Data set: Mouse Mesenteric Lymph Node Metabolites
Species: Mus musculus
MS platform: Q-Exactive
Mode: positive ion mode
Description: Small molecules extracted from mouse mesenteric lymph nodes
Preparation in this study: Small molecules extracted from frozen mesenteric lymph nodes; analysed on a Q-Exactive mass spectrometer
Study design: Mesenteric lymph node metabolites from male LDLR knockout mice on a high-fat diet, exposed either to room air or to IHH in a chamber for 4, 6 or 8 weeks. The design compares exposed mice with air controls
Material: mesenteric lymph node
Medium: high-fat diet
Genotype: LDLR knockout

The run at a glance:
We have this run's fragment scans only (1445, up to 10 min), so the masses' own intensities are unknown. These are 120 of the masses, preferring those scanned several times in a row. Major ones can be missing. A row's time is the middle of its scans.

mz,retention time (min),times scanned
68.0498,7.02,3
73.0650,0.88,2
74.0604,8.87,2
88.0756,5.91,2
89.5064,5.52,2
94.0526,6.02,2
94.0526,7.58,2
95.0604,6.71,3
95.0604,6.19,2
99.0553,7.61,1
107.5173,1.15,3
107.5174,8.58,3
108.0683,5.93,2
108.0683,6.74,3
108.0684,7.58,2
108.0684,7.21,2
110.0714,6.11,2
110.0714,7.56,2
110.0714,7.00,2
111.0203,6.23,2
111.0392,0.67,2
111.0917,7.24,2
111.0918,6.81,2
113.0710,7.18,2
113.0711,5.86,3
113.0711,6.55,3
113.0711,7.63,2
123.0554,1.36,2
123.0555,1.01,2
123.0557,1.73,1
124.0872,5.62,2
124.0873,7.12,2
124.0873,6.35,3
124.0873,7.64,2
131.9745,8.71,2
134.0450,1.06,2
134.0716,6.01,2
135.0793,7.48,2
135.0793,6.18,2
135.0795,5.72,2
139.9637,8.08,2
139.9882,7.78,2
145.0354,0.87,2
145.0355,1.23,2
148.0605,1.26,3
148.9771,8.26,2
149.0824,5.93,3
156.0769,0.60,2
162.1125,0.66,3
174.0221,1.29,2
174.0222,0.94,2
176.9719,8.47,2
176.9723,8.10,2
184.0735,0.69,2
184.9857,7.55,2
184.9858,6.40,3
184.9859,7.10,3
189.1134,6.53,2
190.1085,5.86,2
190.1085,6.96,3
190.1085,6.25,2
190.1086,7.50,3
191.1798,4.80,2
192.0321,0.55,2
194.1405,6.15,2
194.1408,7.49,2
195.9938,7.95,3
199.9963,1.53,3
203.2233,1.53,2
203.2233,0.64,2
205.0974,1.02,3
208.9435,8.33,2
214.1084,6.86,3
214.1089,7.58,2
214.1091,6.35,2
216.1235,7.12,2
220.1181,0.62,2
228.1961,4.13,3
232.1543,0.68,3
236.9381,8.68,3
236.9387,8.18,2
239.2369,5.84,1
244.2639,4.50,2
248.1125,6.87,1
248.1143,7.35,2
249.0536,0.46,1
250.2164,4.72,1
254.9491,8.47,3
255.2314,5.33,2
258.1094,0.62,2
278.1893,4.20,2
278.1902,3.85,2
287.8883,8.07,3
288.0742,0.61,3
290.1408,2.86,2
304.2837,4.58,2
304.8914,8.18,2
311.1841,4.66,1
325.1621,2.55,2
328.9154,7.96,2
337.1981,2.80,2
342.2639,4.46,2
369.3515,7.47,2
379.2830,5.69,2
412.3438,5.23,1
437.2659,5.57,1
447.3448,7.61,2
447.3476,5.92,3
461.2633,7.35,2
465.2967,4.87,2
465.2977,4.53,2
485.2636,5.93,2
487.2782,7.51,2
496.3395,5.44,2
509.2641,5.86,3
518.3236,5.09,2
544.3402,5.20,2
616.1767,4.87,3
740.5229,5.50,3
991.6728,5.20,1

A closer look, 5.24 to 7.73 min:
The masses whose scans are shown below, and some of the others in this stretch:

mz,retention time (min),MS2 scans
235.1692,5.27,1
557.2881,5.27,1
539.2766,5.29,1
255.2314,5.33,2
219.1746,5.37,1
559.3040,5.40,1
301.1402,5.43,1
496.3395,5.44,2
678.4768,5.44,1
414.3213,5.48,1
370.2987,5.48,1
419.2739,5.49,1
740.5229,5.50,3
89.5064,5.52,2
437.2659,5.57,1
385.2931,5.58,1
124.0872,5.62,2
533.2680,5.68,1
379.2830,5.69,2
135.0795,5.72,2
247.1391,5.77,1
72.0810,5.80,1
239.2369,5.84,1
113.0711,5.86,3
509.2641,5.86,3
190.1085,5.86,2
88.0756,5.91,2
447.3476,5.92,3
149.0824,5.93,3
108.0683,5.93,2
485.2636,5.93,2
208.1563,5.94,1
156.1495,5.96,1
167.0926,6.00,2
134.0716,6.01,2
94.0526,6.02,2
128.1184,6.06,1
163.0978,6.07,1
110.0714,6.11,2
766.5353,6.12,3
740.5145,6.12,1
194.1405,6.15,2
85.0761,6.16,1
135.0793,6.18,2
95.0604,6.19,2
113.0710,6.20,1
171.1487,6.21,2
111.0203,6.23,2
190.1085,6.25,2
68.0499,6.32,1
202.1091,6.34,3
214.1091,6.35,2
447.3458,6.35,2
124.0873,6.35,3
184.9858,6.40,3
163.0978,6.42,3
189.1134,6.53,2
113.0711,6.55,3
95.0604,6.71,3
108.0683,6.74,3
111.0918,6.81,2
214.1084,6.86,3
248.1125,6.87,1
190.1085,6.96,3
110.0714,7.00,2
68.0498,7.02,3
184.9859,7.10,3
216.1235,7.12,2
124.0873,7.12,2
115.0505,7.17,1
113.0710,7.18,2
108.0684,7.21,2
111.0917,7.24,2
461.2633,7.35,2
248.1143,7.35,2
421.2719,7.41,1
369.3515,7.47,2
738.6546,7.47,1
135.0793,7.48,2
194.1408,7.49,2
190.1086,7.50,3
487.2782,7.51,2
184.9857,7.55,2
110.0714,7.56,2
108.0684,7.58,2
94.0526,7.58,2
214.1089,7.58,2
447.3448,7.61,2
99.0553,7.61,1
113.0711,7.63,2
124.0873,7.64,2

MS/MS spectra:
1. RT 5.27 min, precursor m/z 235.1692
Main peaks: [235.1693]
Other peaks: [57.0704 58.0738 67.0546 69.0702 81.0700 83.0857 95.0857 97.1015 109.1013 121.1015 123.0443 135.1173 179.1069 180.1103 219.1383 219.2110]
Likely 3,5-Ditert-butyl-4-hydroxybenzaldehyde, CC(C)(C)c1cc(C=O)cc(C(C)(C)C)c1O (C15H22O2, [M+H]+).
Fragment ions:
- m/z 57.0704 C4H9+ from *C(C)(C)C
- m/z 123.0443 C7H7O2+
- m/z 179.1069 C11H15O2+ from *c1cc(C=O)cc(C(C)(C)C)c1O
- m/z 235.1693 precursor
Candidates for C15H22O2 [M+H]+, with the chance of each:
- 3,5-Ditert-butyl-4-hydroxybenzaldehyde, CC(C)(C)c1cc(C=O)cc(C(C)(C)C)c1O 0.87
- 3,5-Di-tert-butylsalicylaldehyde, CC(C)(C)c1cc(C=O)c(O)c(C(C)(C)C)c1 0.06
- something else 0.07

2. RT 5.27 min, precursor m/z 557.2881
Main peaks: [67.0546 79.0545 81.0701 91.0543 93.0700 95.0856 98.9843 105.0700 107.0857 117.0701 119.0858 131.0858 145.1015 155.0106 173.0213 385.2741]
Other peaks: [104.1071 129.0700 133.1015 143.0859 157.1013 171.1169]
Tentatively the lipid LPG 22:6 (C28H45O9P, [M+H]+).
Fragment ions:
- m/z 67.0546 C5H7+
- m/z 79.0545 C6H7+
- m/z 81.0701 C6H9+
- m/z 91.0543 C7H7+
- m/z 93.0700 C7H9+
- m/z 95.0856 C7H11+
- m/z 98.9843 H4O4P+
- m/z 105.0700 C8H9+
- m/z 107.0857 C8H11+
- m/z 117.0701 C9H9+
- m/z 119.0858 C9H11+
- m/z 129.0700 C10H9+
- m/z 131.0858 C10H11+
- m/z 133.1015 C10H13+
- m/z 143.0859 C11H11+
- m/z 145.1015 C11H13+
- m/z 155.0106 C3H8O5P+
- m/z 157.1013 C12H13+
- m/z 171.1169 C13H15+
- m/z 173.0213 C3H10O6P+

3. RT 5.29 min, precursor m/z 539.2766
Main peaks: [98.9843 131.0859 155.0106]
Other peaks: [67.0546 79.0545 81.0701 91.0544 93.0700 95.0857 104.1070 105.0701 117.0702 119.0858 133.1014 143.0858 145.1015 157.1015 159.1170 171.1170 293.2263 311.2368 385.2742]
Comes out with scan 2, and together they fit one molecule, C28H45O9P, as [M+H]+ there and [M+H-H2O]+ here. Tentatively the lipid LPG 22:6 (C28H45O9P, [M+H-H2O]+). This ion alone may not settle the call.
Fragment ions:
- m/z 67.0546 C5H7+
- m/z 79.0545 C6H7+
- m/z 81.0701 C6H9+
- m/z 91.0544 C7H7+
- m/z 93.0700 C7H9+
- m/z 95.0857 C7H11+
- m/z 98.9843 H4O4P+
- m/z 105.0701 C8H9+
- m/z 117.0702 C9H9+
- m/z 119.0858 C9H11+
- m/z 131.0859 C10H11+
- m/z 133.1014 C10H13+
- m/z 143.0858 C11H11+
- m/z 145.1015 C11H13+
- m/z 155.0106 C3H8O5P+
- m/z 157.1015 C12H13+
- m/z 159.1170 C12H15+
- m/z 171.1170 C13H15+

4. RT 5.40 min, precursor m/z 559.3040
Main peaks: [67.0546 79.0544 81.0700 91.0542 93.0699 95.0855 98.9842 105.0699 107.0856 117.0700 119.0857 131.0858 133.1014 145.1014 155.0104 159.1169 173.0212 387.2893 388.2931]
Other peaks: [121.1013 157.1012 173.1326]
Tentatively the lipid LPG 22:5 (C28H47O9P, [M+H]+).
Fragment ions:
- m/z 67.0546 C5H7+
- m/z 79.0544 C6H7+
- m/z 81.0700 C6H9+
- m/z 91.0542 C7H7+
- m/z 93.0699 C7H9+
- m/z 95.0855 C7H11+
- m/z 98.9842 H4O4P+
- m/z 105.0699 C8H9+
- m/z 107.0856 C8H11+
- m/z 117.0700 C9H9+
- m/z 119.0857 C9H11+
- m/z 121.1013 C9H13+
- m/z 131.0858 C10H11+
- m/z 133.1014 C10H13+
- m/z 145.1014 C11H13+
- m/z 155.0104 C3H8O5P+
- m/z 157.1012 C12H13+
- m/z 159.1169 C12H15+
- m/z 173.0212 C3H10O6P+
- m/z 173.1326 C13H17+
- m/z 387.2893 C25H39O3+

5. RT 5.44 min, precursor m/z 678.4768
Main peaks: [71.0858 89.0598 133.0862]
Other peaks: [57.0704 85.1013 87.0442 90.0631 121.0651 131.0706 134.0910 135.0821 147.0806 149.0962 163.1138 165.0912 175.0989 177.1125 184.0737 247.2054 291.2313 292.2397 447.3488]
Tentatively CCCCCCCCCc1ccc(OCCOCCOCCOCCOCCOCCOCCOCCOCCOCCO)cc1 or a related isomer (C35H64O11, [M+NH4]+).
Fragment ions:
- m/z 57.0704 C4H9+
- m/z 71.0858 C5H11+
- m/z 85.1013 C6H13+
- m/z 87.0442 C4H7O2+
- m/z 89.0598 C4H9O2+
- m/z 121.0651 C8H9O+
- m/z 131.0706 C6H11O3+
- m/z 133.0862 C6H13O3+
- m/z 147.0806 C10H11O+
- m/z 149.0962 C10H13O+
- m/z 165.0912 C10H13O2+
- m/z 177.1125 C8H17O4+
- m/z 247.2054 C17H27O+
- m/z 291.2313 C19H31O2+
Candidates for C35H64O11 [M+NH4]+, with the chance of each:
- CCCCCCCCCc1ccc(OCCOCCOCCOCCOCCOCCOCCOCCOCCOCCO)cc1 0.17
- CCCCCCC(C)(C)c1ccc(OCCOCCOCCOCCOCCOCCOCCOCCOCCOCCO)cc1 0.14
- CC(C)CC(C)CC(C)c1ccc(OCCOCCOCCOCCOCCOCCOCCOCCOCCOCCO)cc1 0.06
- something else 0.63

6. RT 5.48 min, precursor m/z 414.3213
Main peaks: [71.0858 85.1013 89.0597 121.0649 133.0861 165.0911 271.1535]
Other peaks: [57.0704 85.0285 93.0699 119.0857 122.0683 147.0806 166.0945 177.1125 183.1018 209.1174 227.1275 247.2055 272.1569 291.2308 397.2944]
Tentatively nonoxynol 4, CCCCCCCCCc1ccc(OCCOCCOCCOCCO)cc1 or a related isomer (C23H40O5, [M+NH4]+).
Fragment ions:
- m/z 57.0704 C4H9+
- m/z 71.0858 C5H11+
- m/z 85.0285 C4H5O2+
- m/z 85.1013 C6H13+
- m/z 93.0699 C7H9+
- m/z 119.0857 C9H11+
- m/z 121.0649 C8H9O+
- m/z 147.0806 C10H11O+
- m/z 165.0911 C10H13O2+
- m/z 183.1018 C10H15O3+
- m/z 209.1174 C12H17O3+
- m/z 271.1535 C14H23O5+
- m/z 397.2944 C23H41O5+ (loss of NH3)

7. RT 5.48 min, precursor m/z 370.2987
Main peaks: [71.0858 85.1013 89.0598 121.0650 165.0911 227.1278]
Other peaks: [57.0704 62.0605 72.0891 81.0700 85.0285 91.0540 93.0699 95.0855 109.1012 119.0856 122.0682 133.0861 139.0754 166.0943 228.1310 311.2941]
Fragments with one fitting formula: 109.1012 C8H13+, 95.0855 C7H11+, 93.0699 C7H9+, 89.0598 C4H9O2+, 85.1013 C6H13+, 85.0285 C4H5O2+, 81.0700 C6H9+, 71.0858 C5H11+, 62.0605 C2H8NO+, 57.0704 C4H9+. Possible markers: 89.0598 (polyethylene glycol unit). Formula: undetermined. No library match.

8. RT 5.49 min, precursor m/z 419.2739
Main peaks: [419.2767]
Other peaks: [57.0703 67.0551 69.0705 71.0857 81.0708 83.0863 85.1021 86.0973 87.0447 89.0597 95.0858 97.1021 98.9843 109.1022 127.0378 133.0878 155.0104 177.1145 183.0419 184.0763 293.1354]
Comes out with scan 6, and the two masses fit one molecule, C23H40O5, as [M+NH4]+ there and [M+Na]+ here. The ion is then C23H40NaO5+.
Fragment ions:
- m/z 57.0703 C4H9+
- m/z 67.0551 C5H7+
- m/z 69.0705 C5H9+
- m/z 71.0857 C5H11+
- m/z 81.0708 C6H9+
- m/z 83.0863 C6H11+
- m/z 85.1021 C6H13+
- m/z 87.0447 C4H7O2+
- m/z 95.0858 C7H11+
- m/z 97.1021 C7H13+
- m/z 109.1022 C8H13+
- m/z 127.0378 C4H8NaO3+
- m/z 293.1354 C14H22NaO5+
- m/z 419.2767 precursor

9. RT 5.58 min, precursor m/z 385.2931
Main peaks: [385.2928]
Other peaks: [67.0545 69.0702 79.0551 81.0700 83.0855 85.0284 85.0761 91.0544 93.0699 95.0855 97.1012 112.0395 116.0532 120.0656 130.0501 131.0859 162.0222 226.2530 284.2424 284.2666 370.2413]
Composition C20H42NaO5+; not identified further. This ion alone may not settle the call.

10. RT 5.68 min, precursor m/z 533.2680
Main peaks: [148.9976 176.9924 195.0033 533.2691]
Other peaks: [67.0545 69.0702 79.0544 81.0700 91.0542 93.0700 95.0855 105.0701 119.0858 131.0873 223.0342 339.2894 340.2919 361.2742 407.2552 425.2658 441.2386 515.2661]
Fragments with one fitting formula: 119.0858 C9H11+, 105.0701 C8H9+, 95.0855 C7H11+, 93.0700 C7H9+, 91.0542 C7H7+, 81.0700 C6H9+, 79.0544 C6H7+, 69.0702 C5H9+, 67.0545 C5H7+. Formula: undetermined. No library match.

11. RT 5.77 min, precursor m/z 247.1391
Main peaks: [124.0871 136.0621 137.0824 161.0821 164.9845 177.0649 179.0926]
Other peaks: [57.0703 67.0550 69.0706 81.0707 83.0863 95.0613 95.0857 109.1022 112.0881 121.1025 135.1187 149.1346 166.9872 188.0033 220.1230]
Fragments with one fitting formula: 109.1022 C8H13+, 95.0613 C5H7N2+. Formula: undetermined. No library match.

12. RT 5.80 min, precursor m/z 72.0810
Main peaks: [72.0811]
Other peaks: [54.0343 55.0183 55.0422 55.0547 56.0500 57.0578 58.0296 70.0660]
C4H10N+; most likely C4H9N as [M+H]+. No structure assigned.
Fragment ions:
- m/z 55.0547 C4H7+ (loss of NH3)
- m/z 56.0500 C3H6N+ (loss of CH4)
- m/z 72.0811 precursor
Candidates for C4H9N [M+H]+, with the chance of each:
- Pyrrolidine, C1CCNC1 0.43
- 3-Buten-1-amine, C=CCCN 0.08
- cyclopropyl(methanidyl)azanium, [CH2-][NH2+]C1CC1 0.03
- something else 0.46

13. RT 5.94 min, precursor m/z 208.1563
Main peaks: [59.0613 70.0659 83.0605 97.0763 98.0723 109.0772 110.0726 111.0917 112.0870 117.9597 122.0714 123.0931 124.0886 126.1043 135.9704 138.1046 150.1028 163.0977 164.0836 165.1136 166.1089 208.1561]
Ion formula probably C10H18N5+.
Fragment ions:
- m/z 59.0613 C2H7N2+
- m/z 70.0659 C4H8N+
- m/z 83.0605 C4H7N2+
- m/z 97.0763 C5H9N2+
- m/z 98.0723 C4H8N3+
- m/z 109.0772 C6H9N2+ (loss of C4H9N3)
- m/z 111.0917 C6H11N2+ (loss of C4H7N3)
- m/z 112.0870 C5H10N3+ (loss of C5H8N2)
- m/z 122.0714 C6H8N3+ (loss of C4H10N2)
- m/z 150.1028 C8H12N3+ (loss of C2H6N2)
- m/z 163.0977 C8H11N4+ (loss of C2H7N)
- m/z 165.1136 C8H13N4+ (loss of C2H5N)
- m/z 166.1089 C7H12N5+ (loss of C3H6)
- m/z 208.1561 precursor

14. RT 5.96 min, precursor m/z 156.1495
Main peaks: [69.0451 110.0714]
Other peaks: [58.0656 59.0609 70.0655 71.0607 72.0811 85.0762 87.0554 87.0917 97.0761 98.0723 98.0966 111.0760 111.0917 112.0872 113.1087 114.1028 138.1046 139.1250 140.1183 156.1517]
C8H18N3+; most likely C8H17N3 as [M+H]+. No structure assigned.
Fragment ions:
- m/z 58.0656 C3H8N+ (loss of C5H10N2)
- m/z 59.0609 C2H7N2+ (loss of C6H11N)
- m/z 69.0451 C3H5N2+ (loss of C5H13N)
- m/z 70.0655 C4H8N+ (loss of C4H10N2)
- m/z 71.0607 C3H7N2+ (loss of C5H11N)
- m/z 72.0811 C4H10N+ (loss of C4H8N2)
- m/z 85.0762 C4H9N2+ (loss of C4H9N)
- m/z 87.0917 C4H11N2+ (loss of C4H7N)
- m/z 97.0761 C5H9N2+ (loss of C3H9N)
- m/z 98.0966 C6H12N+ (loss of C2H6N2)
- m/z 111.0917 C6H11N2+ (loss of C2H7N)
- m/z 112.0872 C5H10N3+ (loss of C3H8)
- m/z 114.1028 C5H12N3+ (loss of C3H6)
- m/z 140.1183 C7H14N3+ (loss of CH4)

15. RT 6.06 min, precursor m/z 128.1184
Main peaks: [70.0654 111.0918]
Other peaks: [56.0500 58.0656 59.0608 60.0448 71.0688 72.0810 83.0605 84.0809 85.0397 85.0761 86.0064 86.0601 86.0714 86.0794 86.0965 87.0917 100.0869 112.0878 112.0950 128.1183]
Composition C6H14N3+; not identified further.
Fragment ions:
- m/z 59.0608 C2H7N2+ (loss of C4H7N)
- m/z 70.0654 C4H8N+ (loss of C2H6N2)
- m/z 83.0605 C4H7N2+ (loss of C2H7N)
- m/z 85.0761 C4H9N2+ (loss of C2H5N)
- m/z 111.0918 C6H11N2+ (loss of NH3)
- m/z 128.1183 precursor
Candidates for C6H13N3 [M+H]+, with the chance of each:
- 2-(2-methyl-4,5-dihydroimidazol-1-yl)ethanamine, CC1=NCCN1CCN 0.10
- something else 0.90

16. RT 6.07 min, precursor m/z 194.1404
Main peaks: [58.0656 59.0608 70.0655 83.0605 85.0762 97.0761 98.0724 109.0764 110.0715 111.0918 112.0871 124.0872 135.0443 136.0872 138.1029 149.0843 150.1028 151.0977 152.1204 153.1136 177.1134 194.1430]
Composition C9H16N5+; not identified further.
Fragment ions:
- m/z 58.0656 C3H8N+
- m/z 59.0608 C2H7N2+
- m/z 70.0655 C4H8N+
- m/z 83.0605 C4H7N2+
- m/z 85.0762 C4H9N2+
- m/z 97.0761 C5H9N2+ (loss of C4H7N3)
- m/z 98.0724 C4H8N3+ (loss of C5H8N2)
- m/z 109.0764 C6H9N2+ (loss of C3H7N3)
- m/z 110.0715 C5H8N3+ (loss of C4H8N2)
- m/z 111.0918 C6H11N2+ (loss of C3H5N3)
- m/z 112.0871 C5H10N3+ (loss of C4H6N2)
- m/z 124.0872 C6H10N3+ (loss of C3H6N2)
- m/z 136.0872 C7H10N3+ (loss of C2H6N2)
- m/z 138.1029 C7H12N3+ (loss of C2H4N2)
- m/z 150.1028 C8H12N3+ (loss of CH4N2)
- m/z 151.0977 C7H11N4+ (loss of C2H5N)
- m/z 153.1136 C7H13N4+ (loss of C2H3N)

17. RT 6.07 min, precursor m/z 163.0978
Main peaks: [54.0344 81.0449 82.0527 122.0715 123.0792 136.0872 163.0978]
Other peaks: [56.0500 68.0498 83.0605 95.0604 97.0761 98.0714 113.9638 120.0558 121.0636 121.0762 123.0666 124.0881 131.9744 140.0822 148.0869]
Composition C8H11N4+; not identified further.
Fragment ions:
- m/z 54.0344 C3H4N+
- m/z 56.0500 C3H6N+
- m/z 68.0498 C4H6N+ (loss of C4H5N3)
- m/z 81.0449 C4H5N2+ (loss of C4H6N2)
- m/z 83.0605 C4H7N2+ (loss of C4H4N2)
- m/z 95.0604 C5H7N2+ (loss of C3H4N2)
- m/z 97.0761 C5H9N2+ (loss of C3H2N2)
- m/z 98.0714 C4H8N3+ (loss of C4H3N)
- m/z 120.0558 C6H6N3+ (loss of C2H5N)
- m/z 121.0636 C6H7N3+•
- m/z 121.0762 C7H9N2+ (loss of CH2N2)
- m/z 122.0715 C6H8N3+ (loss of C2H3N)
- m/z 123.0666 C5H7N4+ (loss of C3H4)
- m/z 123.0792 C6H9N3+•
- m/z 124.0881 C6H10N3+ (loss of C2HN)
- m/z 136.0872 C7H10N3+ (loss of HCN)
- m/z 163.0978 precursor

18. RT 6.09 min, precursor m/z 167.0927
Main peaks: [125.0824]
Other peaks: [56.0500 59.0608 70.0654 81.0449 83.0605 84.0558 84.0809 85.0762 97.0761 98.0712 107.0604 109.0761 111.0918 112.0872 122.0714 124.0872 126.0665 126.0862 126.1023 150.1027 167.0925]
C7H11N4O+; most likely C7H10N4O as [M+H]+. No structure assigned. Class: Organonitrogen compounds.
Fragment ions:
- m/z 109.0761 C6H9N2+ (loss of CH2N2O)
- m/z 124.0872 C6H10N3+ (loss of HNCO)
- m/z 125.0824 C5H9N4+ (loss of C2H2O)
- m/z 167.0925 precursor
Candidates for C7H10N4O [M+H]+, with the chance of each:
- CC(=O)Nc1nc(C)nc(C)n1 (in silico) 0.06
- CC(=O)Nc1nnc(C)c(C)n1 (in silico) 0.05
- N-[6-(methylamino)pyrimidin-4-yl]acetamide, CNc1cc(NC(C)=O)ncn1 0.04
- something else 0.85

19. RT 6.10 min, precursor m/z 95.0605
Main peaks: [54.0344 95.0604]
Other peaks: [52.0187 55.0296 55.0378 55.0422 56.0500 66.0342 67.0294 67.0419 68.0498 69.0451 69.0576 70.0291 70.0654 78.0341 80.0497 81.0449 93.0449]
Composition C5H7N2+; not identified further.
Fragment ions:
- m/z 54.0344 C3H4N+ (loss of C2H3N)
- m/z 55.0296 C2H3N2+ (loss of C3H4)
- m/z 56.0500 C3H6N+ (loss of C2HN)
- m/z 68.0498 C4H6N+ (loss of HCN)
- m/z 81.0449 C4H5N2+ (loss of CH2)
- m/z 95.0604 precursor

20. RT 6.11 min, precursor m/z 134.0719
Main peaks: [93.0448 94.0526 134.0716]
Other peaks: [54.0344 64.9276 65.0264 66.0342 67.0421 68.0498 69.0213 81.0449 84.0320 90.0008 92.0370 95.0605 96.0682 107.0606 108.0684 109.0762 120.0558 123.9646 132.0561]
Composition C7H8N3+; not identified further.
Fragment ions:
- m/z 66.0342 C4H4N+ (loss of C3H4N2)
- m/z 68.0498 C4H6N+ (loss of C3H2N2)
- m/z 93.0448 C5H5N2+ (loss of C2H3N)
- m/z 94.0526 C5H6N2+•
- m/z 95.0605 C5H7N2+ (loss of C2HN)
- m/z 107.0606 C6H7N2+ (loss of HCN)
- m/z 134.0716 precursor

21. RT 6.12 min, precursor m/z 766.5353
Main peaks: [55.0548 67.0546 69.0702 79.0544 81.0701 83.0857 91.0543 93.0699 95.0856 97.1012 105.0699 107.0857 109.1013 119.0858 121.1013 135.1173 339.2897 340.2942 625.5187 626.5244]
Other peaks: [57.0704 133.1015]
[M+H]+ of PE 38:5, C43H76NO8P (rule-based lipid annotation).
Fragment ions:
- m/z 55.0548 C4H7+
- m/z 57.0704 C4H9+
- m/z 67.0546 C5H7+
- m/z 69.0702 C5H9+
- m/z 79.0544 C6H7+
- m/z 81.0701 C6H9+
- m/z 83.0857 C6H11+
- m/z 91.0543 C7H7+
- m/z 93.0699 C7H9+
- m/z 95.0856 C7H11+
- m/z 97.1012 C7H13+
- m/z 105.0699 C8H9+
- m/z 107.0857 C8H11+
- m/z 109.1013 C8H13+
- m/z 119.0858 C9H11+
- m/z 121.1013 C9H13+
- m/z 133.1015 C10H13+
- m/z 135.1173 C10H15+
- m/z 339.2897 C21H39O3+
- m/z 625.5187 C41H69O4+

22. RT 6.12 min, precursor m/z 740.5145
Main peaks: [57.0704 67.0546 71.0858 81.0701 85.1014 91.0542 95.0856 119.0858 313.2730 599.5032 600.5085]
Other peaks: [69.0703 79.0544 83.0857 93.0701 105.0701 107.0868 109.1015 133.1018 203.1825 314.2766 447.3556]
Fragments with one fitting formula: 133.1018 C10H13+, 119.0858 C9H11+, 109.1015 C8H13+, 105.0701 C8H9+, 95.0856 C7H11+, 93.0701 C7H9+, 91.0542 C7H7+, 85.1014 C6H13+, 83.0857 C6H11+, 81.0701 C6H9+, 79.0544 C6H7+, 71.0858 C5H11+, 69.0703 C5H9+, 67.0546 C5H7+, 57.0704 C4H9+. Possible markers: 91.0542 (benzyl or tropylium). Formula: undetermined. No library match.

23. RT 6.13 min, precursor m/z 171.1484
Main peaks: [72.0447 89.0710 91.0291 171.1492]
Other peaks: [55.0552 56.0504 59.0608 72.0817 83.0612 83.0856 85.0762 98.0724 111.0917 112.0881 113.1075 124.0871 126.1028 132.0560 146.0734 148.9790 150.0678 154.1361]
C9H19N2O+; most likely C9H18N2O as [M+H]+. No structure assigned.
Fragment ions:
- m/z 55.0552 C4H7+
- m/z 56.0504 C3H6N+
- m/z 59.0608 C2H7N2+
- m/z 72.0447 C3H6NO+ (loss of C6H13N)
- m/z 72.0817 C4H10N+ (loss of C5H9NO)
- m/z 83.0612 C4H7N2+ (loss of C5H12O)
- m/z 83.0856 C6H11+ (loss of C3H8N2O)
- m/z 85.0762 C4H9N2+ (loss of C5H10O)
- m/z 89.0710 C3H9N2O+ (loss of C6H10)
- m/z 111.0917 C6H11N2+ (loss of C3H8O)
- m/z 113.1075 C6H13N2+ (loss of C3H6O)
- m/z 171.1492 precursor
Candidates for C9H18N2O [M+H]+, with the chance of each:
- 3-Cyclohexyl-1,1-dimethylurea, CN(C)C(=O)NC1CCCCC1 0.14
- something else 0.86

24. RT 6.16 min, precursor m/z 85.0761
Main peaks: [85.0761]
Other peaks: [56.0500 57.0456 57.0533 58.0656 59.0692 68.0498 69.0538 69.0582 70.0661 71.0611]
Composition C4H9N2+; not identified further.
Fragment ions:
- m/z 56.0500 C3H6N+ (loss of CH3N)
- m/z 57.0456 C2H5N2+ (loss of C2H4)
- m/z 58.0656 C3H8N+ (loss of HCN)
- m/z 68.0498 C4H6N+ (loss of NH3)
- m/z 85.0761 precursor

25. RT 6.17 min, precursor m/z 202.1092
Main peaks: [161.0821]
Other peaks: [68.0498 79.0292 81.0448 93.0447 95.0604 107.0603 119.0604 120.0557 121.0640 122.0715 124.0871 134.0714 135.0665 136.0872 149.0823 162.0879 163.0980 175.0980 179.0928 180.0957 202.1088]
Composition C10H12N5+; not identified further.
Fragment ions:
- m/z 79.0292 C4H3N2+
- m/z 93.0447 C5H5N2+
- m/z 120.0557 C6H6N3+ (loss of C4H6N2)
- m/z 134.0714 C7H8N3+ (loss of C3H4N2)
- m/z 161.0821 C8H9N4+ (loss of C2H3N)
- m/z 202.1088 precursor

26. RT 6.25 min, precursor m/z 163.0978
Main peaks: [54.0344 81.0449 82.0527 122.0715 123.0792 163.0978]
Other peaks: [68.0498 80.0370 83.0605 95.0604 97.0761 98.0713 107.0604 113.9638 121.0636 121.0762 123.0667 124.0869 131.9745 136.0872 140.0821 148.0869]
Composition C8H11N4+; not identified further.
Fragment ions:
- m/z 54.0344 C3H4N+
- m/z 81.0449 C4H5N2+ (loss of C4H6N2)
- m/z 83.0605 C4H7N2+ (loss of C4H4N2)
- m/z 95.0604 C5H7N2+ (loss of C3H4N2)
- m/z 97.0761 C5H9N2+ (loss of C3H2N2)
- m/z 98.0713 C4H8N3+ (loss of C4H3N)
- m/z 107.0604 C6H7N2+ (loss of C2H4N2)
- m/z 121.0636 C6H7N3+•
- m/z 121.0762 C7H9N2+ (loss of CH2N2)
- m/z 122.0715 C6H8N3+ (loss of C2H3N)
- m/z 123.0667 C5H7N4+ (loss of C3H4)
- m/z 123.0792 C6H9N3+•
- m/z 124.0869 C6H10N3+ (loss of C2HN)
- m/z 136.0872 C7H10N3+ (loss of HCN)
- m/z 163.0978 precursor

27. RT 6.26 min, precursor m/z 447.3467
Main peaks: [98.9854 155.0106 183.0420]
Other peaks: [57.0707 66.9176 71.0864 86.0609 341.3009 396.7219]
Fragments with one fitting formula: 86.0609 C4H8NO+, 71.0864 C5H11+, 57.0707 C4H9+. Formula: undetermined. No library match.

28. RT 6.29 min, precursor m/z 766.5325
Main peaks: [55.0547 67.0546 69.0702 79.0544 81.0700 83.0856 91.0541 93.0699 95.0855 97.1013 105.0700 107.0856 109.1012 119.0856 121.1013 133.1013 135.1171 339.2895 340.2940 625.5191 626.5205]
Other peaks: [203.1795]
C43H77NO8P+; most likely C43H76NO8P as [M+H]+. No structure assigned. Class: Glycerophospholipids.
Fragment ions:
- m/z 55.0547 C4H7+
- m/z 67.0546 C5H7+
- m/z 69.0702 C5H9+
- m/z 79.0544 C6H7+
- m/z 81.0700 C6H9+
- m/z 83.0856 C6H11+
- m/z 91.0541 C7H7+
- m/z 93.0699 C7H9+
- m/z 95.0855 C7H11+
- m/z 97.1013 C7H13+
- m/z 105.0700 C8H9+
- m/z 107.0856 C8H11+
- m/z 109.1012 C8H13+
- m/z 119.0856 C9H11+
- m/z 121.1013 C9H13+
- m/z 133.1013 C10H13+
- m/z 135.1171 C10H15+
- m/z 203.1795 C15H23+
- m/z 339.2895 C21H39O3+
- m/z 625.5191 C41H69O4+

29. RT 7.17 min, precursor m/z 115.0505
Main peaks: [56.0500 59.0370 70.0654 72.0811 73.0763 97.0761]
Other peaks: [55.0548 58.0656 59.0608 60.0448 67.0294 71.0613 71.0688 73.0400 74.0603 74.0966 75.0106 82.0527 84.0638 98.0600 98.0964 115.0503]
Ion formula probably C4H7N2O2+. The call may need more than this one scan. Much of the strong signal is not assigned to this ion.

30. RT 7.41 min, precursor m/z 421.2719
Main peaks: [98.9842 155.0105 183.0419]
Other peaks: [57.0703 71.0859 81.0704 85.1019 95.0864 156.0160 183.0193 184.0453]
Ion formula probably C21H42O6P+.
Fragment ions:
- m/z 71.0859 C5H11+
- m/z 98.9842 H4O4P+
- m/z 155.0105 C3H8O5P+
- m/z 183.0419 C5H12O5P+

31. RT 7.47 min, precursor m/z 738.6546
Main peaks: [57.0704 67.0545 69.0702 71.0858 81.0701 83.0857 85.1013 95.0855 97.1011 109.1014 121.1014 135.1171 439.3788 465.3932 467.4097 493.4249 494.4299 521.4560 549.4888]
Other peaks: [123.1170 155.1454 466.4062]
Fragments with one fitting formula: 135.1171 C10H15+, 123.1170 C9H15+, 121.1014 C9H13+, 109.1014 C8H13+, 97.1011 C7H13+, 95.0855 C7H11+, 85.1013 C6H13+, 83.0857 C6H11+, 81.0701 C6H9+, 71.0858 C5H11+, 69.0702 C5H9+, 67.0545 C5H7+, 57.0704 C4H9+. Formula: undetermined. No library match.

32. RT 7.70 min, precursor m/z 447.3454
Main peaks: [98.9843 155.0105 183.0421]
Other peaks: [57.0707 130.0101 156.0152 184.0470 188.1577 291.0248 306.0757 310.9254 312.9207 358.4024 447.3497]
Formula candidates: C26H48NaO4+ 0.08. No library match.

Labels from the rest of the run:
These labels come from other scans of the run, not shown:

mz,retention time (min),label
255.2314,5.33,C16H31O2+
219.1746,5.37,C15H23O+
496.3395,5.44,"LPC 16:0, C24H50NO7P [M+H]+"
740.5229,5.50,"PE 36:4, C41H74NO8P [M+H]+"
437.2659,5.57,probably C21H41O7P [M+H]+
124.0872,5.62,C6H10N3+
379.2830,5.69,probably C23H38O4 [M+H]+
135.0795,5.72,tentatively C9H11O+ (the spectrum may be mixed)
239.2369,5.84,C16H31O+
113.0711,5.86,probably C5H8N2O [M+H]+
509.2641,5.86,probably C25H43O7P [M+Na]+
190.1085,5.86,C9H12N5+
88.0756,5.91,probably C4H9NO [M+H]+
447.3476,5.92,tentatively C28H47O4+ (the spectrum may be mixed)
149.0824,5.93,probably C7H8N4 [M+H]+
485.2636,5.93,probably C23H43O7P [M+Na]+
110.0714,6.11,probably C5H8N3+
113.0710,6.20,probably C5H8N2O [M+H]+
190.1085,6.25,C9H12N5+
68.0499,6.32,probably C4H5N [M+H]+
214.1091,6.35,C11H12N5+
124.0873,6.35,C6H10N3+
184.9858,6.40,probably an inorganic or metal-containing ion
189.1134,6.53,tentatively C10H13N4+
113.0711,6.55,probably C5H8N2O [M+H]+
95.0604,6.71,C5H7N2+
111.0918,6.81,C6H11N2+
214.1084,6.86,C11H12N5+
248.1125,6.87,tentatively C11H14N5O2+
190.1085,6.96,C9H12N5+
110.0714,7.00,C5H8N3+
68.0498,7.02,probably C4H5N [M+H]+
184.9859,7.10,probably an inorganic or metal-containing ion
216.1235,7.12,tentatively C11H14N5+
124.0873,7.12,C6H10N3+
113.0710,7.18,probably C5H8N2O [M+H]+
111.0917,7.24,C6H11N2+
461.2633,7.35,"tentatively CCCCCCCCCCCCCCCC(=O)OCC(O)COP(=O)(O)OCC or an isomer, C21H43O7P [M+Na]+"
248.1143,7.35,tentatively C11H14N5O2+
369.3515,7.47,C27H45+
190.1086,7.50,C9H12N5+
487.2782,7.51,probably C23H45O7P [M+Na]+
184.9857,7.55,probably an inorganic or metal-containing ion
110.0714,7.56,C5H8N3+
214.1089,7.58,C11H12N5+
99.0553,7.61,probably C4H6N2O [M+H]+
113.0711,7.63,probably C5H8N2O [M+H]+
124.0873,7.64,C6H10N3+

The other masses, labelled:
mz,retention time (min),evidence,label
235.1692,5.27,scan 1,"likely 3,5-Ditert-butyl-4-hydroxybenzaldehyde, C15H22O2 [M+H]+, usually a lab contaminant"
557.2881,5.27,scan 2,"tentatively LPG 22:6, C28H45O9P [M+H]+"
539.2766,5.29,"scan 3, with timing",probably [M+H-H2O]+ of the molecule that gives 557.2881 (tentatively LPG 22:6)
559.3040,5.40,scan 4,"tentatively LPG 22:5, C28H47O9P [M+H]+"
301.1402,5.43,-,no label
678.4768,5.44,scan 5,"tentatively CCCCCCCCCc1ccc(OCCOCCOCCOCCOCCOCCOCCOCCOCCOCCO)cc1 or an isomer, C35H64O11 [M+NH4]+, usually a lab contaminant"
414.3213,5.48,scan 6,"tentatively nonoxynol 4 or an isomer, C23H40O5 [M+NH4]+, usually a lab contaminant"
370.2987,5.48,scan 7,no label
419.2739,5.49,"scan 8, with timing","probably [M+Na]+ of the molecule that gives 414.3213 (tentatively nonoxynol 4 or an isomer), usually a lab contaminant"
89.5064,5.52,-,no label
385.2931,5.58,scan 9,probably C20H42NaO5+
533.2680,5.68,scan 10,no label
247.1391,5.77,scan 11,no label
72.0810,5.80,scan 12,probably C4H9N [M+H]+
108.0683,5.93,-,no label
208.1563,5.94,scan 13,tentatively C10H18N5+
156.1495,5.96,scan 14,probably C8H17N3 [M+H]+
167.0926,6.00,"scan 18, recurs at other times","probably C7H10N4O [M+H]+ (perhaps background, or a peak's tail)"
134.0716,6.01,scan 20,C7H8N3+
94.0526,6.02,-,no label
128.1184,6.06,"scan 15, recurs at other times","C6H14N3+ (perhaps background, or a peak's tail)"
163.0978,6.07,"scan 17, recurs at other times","C8H11N4+ (perhaps background, or a peak's tail)"
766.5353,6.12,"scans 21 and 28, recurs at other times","PE 38:5, C43H76NO8P [M+H]+ (perhaps background, or a peak's tail)"
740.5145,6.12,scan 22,no label
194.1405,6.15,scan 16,C9H16N5+
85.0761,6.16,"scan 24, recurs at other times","C4H9N2+ (perhaps background, or a peak's tail)"
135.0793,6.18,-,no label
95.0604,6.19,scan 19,C5H7N2+
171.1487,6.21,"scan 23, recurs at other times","probably C9H18N2O [M+H]+ (perhaps background, or a peak's tail)"
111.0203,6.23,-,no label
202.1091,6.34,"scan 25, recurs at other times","C10H12N5+ (perhaps background, or a peak's tail)"
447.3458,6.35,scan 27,no label
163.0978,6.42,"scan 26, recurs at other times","C8H11N4+ (perhaps background, or a peak's tail)"
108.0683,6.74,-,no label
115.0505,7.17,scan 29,tentatively C4H7N2O2+ (the spectrum may be mixed)
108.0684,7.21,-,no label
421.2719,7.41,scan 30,tentatively C21H42O6P+
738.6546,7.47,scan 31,no label
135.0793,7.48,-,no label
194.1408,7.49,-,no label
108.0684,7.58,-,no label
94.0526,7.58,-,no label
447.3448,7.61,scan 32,no label

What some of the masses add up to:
- At 5.27 min, 2 masses probably come from one molecule, tentatively LPG 22:6 (C28H45O9P): 557.2881 [M+H]+ and 539.2766 [M+H-H2O]+.
- At 5.48 min, 2 masses probably come from one molecule, tentatively nonoxynol 4 or an isomer (C23H40O5), usually a lab contaminant: 414.3213 [M+NH4]+ and 419.2739 [M+Na]+.